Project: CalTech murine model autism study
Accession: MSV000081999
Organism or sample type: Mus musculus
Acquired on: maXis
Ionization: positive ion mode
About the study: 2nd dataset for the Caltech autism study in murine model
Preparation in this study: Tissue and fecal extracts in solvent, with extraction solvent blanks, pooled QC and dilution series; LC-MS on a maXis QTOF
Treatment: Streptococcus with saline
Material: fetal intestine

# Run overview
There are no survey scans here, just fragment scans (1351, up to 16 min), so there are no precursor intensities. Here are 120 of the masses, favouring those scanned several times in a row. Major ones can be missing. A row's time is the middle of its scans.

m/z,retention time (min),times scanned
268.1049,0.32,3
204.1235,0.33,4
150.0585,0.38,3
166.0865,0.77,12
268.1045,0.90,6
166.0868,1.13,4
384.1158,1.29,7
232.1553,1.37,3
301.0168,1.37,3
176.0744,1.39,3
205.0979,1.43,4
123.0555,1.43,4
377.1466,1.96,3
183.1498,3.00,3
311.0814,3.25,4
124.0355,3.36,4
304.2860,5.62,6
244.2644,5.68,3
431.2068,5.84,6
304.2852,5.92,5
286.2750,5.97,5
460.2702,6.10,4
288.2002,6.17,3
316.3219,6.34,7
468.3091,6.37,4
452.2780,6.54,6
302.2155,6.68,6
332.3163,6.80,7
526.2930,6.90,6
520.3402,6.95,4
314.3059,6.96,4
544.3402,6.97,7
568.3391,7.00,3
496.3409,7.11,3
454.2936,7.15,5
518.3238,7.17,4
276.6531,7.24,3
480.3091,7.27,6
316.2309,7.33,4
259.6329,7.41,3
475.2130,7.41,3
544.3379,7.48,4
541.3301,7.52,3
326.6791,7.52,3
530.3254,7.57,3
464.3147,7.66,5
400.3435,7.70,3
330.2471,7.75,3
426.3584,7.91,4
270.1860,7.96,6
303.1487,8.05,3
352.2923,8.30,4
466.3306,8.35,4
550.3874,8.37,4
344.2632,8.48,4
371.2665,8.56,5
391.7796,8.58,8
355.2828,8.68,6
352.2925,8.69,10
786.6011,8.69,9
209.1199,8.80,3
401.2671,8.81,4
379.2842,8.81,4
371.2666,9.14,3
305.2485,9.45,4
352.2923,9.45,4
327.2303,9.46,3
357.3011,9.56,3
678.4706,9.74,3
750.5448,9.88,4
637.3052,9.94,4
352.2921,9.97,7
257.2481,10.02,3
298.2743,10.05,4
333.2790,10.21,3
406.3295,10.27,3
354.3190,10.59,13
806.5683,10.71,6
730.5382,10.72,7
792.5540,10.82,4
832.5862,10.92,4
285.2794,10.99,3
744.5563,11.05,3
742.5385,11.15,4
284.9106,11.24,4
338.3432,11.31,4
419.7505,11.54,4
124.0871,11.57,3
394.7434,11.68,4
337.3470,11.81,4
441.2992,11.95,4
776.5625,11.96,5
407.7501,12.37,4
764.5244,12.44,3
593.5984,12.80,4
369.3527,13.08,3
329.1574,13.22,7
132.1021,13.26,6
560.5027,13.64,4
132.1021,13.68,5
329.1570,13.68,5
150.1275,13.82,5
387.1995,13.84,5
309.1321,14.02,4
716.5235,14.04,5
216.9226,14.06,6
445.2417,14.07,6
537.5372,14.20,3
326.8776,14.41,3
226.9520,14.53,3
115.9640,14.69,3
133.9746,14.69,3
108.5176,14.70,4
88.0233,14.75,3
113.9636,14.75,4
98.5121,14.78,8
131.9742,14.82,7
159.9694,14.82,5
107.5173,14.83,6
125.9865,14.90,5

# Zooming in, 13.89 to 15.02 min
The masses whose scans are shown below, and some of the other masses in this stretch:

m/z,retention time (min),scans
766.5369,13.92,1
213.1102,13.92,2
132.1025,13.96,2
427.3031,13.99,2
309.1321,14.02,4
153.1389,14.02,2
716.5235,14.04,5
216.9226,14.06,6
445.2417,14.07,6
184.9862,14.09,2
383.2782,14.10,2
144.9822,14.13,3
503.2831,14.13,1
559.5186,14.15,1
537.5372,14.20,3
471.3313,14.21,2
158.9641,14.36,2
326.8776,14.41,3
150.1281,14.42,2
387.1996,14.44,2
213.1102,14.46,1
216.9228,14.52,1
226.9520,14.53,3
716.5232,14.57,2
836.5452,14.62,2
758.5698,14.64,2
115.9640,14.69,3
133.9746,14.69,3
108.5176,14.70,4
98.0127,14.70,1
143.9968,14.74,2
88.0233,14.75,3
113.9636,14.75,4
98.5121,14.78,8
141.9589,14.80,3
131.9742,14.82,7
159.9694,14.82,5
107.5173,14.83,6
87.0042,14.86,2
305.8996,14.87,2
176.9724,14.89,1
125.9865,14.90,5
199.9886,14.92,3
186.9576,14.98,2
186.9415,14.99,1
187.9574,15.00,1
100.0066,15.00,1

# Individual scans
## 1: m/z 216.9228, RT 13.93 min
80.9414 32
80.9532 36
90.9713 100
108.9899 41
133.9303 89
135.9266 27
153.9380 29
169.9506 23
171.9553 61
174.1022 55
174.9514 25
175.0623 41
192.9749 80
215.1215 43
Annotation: Likely inorganic or metal-containing ion.

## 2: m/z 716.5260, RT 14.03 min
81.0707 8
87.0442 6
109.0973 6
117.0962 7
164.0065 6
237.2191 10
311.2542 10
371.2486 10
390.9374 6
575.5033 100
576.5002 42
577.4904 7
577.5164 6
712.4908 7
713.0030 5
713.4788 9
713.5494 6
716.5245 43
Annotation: Fragments are those of a phosphatidylethanolamine. Mass fits PE 34:2, C39H74NO8P, as [M+H]+.
Peak assignments: 716.5245 C39H75NO8P+ (precursor); 577.5164 C37H69O4+; 575.5033 C37H67O4+; 87.0442 C4H7O2+; 81.0707 C6H9+

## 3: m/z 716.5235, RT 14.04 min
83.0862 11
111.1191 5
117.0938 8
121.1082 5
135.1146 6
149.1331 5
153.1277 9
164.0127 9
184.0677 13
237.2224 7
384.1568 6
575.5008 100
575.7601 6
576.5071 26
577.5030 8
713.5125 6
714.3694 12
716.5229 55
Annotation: Ion formula C39H75NO8P+; adduct and structure open. Likely class: Glycerophospholipids.
Peak assignments: 716.5229 C39H75NO8P+ (precursor); 575.5008 C37H67O4+; 384.1568 C18H27NO6P+; 153.1277 C10H17O+; 149.1331 C11H17+; 83.0862 C6H11+

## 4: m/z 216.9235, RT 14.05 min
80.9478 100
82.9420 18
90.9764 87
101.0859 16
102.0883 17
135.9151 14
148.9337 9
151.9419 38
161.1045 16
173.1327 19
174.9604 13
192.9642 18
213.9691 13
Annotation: Likely salt cluster ion: C2O2ClF3Na3+. A better scan would help confirm this.

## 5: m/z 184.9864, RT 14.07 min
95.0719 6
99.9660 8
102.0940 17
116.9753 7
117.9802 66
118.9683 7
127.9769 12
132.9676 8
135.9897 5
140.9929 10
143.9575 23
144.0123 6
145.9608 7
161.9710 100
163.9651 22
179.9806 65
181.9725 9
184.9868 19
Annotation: Likely inorganic or metal-containing ion.

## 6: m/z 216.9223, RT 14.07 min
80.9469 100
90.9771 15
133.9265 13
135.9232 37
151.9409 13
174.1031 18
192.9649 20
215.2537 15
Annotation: Likely inorganic or metal-containing ion.

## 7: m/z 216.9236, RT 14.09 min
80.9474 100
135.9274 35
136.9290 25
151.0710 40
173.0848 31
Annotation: Likely inorganic or metal-containing ion.

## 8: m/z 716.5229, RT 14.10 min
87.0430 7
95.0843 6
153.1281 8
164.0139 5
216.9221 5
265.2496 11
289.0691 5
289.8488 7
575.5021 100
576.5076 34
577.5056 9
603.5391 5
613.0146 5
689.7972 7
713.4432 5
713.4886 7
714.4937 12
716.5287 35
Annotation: PE 34:2, C39H74NO8P, [M+H]+; phosphatidylethanolamine by its class-specific fragments.
Peak assignments: 716.5287 C39H75NO8P+ (precursor); 575.5021 C37H67O4+; 153.1281 C10H17O+; 87.0430 C4H7O2+

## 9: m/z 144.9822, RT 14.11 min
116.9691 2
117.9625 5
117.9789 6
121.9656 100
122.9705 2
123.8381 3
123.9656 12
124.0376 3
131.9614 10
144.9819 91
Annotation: Likely inorganic or metal-containing ion.

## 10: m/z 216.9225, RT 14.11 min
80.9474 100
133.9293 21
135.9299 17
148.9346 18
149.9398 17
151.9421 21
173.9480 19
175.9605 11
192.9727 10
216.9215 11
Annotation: Likely inorganic or metal-containing ion.

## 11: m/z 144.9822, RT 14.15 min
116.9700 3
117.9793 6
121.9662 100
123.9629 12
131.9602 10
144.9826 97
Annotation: Likely inorganic or metal-containing ion.

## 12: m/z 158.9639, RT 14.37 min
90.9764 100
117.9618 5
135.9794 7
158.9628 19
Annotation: Likely salt cluster ion.

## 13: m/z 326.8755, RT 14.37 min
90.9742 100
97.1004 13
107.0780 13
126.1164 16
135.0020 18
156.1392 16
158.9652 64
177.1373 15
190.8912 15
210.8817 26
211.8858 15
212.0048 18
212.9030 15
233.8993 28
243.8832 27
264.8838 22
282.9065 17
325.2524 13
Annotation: Likely inorganic or metal-containing ion.

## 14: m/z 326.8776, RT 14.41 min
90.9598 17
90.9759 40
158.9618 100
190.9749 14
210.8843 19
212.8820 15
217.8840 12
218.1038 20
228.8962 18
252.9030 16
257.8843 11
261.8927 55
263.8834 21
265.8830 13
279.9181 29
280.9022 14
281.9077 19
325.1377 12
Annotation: Likely inorganic or metal-containing ion.

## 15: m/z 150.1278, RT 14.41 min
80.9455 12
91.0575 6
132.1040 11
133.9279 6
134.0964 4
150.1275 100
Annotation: Ion formula C10H16N+; adduct and structure open.

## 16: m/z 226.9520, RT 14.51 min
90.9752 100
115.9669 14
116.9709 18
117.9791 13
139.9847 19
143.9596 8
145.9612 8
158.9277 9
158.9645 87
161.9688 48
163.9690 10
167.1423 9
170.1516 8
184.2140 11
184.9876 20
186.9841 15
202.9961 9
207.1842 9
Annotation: Likely salt cluster ion.

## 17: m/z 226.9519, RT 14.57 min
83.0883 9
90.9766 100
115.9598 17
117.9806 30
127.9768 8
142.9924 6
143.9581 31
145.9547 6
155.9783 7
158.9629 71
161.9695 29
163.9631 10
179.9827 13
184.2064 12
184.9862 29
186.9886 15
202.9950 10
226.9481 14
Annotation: Likely salt cluster ion.

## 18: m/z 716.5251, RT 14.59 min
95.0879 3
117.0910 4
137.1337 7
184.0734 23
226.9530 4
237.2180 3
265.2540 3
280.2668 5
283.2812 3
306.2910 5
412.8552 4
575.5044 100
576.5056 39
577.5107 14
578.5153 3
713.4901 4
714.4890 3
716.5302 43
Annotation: Ion formula C39H75NO8P+; adduct and structure open. Likely class: Glycerophospholipids. A better scan would help confirm this.
Peak assignments: 184.0734 C5H15NO4P+

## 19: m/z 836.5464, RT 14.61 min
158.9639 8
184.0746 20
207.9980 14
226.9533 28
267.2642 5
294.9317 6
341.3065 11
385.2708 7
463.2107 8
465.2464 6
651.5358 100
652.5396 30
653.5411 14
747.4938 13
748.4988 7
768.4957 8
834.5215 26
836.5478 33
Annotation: A weak lead: PS 40:6, C46H78NO10P, [M+H]+.
Peak assignments: 836.5478 C46H79NO10P+ (precursor); 768.4957 C45H71NO7P+; 747.4938 C43H72O8P+ loss of C3H7NO2; 651.5358 C39H74NO4P+•; 385.2708 C18H42O6P+; 341.3065 C24H39N+•

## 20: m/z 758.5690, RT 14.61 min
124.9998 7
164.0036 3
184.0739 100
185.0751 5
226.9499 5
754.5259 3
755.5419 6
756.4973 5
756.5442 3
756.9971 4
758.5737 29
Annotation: phosphatidylcholine; PC 34:2; C42H80NO8P; [M+H]+.
Peak assignments: 758.5737 C42H81NO8P+ (precursor); 184.0739 C5H15NO4P+; 124.9998 C2H6O4P+

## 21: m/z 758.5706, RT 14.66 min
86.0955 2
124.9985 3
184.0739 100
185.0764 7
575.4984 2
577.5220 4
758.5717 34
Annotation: Level 3: PC 34:2 | C42H80NO8P | [M+H]+. Sum composition; the individual chains are not resolved.
Peak assignments: 758.5717 C42H81NO8P+ (precursor); 184.0739 C5H15NO4P+

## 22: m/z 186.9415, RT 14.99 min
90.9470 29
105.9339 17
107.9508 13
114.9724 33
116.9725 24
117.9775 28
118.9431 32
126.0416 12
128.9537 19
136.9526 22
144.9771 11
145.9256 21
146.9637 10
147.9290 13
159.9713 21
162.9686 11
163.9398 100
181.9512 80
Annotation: Likely inorganic or metal-containing ion.

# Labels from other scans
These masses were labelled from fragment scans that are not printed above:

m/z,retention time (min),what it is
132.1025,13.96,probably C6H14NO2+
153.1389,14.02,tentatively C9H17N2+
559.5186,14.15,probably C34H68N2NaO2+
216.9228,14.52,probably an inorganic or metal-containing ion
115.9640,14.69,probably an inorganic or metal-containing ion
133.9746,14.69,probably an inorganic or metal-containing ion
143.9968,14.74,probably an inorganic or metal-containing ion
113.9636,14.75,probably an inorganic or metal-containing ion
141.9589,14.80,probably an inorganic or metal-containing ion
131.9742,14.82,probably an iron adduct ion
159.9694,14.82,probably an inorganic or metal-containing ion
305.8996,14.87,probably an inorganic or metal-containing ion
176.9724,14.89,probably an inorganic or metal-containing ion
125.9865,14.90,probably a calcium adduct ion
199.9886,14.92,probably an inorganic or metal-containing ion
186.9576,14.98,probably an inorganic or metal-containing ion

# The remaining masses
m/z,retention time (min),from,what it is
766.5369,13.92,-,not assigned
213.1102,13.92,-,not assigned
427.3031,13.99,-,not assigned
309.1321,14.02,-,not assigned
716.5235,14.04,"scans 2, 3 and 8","PE 34:2, C39H74NO8P [M+H]+"
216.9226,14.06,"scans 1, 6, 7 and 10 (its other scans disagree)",probably an inorganic or metal-containing ion
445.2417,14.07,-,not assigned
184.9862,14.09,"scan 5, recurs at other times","probably an inorganic or metal-containing ion (perhaps background, or a peak's tail)"
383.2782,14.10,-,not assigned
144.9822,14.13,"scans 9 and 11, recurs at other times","probably an inorganic or metal-containing ion (perhaps background, or a peak's tail)"
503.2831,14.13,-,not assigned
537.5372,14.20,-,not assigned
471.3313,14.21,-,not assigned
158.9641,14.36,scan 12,probably a salt cluster ion
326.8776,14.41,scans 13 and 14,probably an inorganic or metal-containing ion
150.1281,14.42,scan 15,probably C10H16N+
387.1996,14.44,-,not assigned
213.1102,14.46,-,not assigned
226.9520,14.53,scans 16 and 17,probably a salt cluster ion
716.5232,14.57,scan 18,probably C39H75NO8P+
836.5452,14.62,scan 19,"tentatively PS 40:6, C46H78NO10P [M+H]+"
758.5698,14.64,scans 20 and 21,"PC 34:2, C42H80NO8P [M+H]+"
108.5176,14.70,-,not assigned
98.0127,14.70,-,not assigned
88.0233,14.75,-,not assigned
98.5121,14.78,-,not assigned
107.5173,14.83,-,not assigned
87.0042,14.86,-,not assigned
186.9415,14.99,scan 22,probably an inorganic or metal-containing ion
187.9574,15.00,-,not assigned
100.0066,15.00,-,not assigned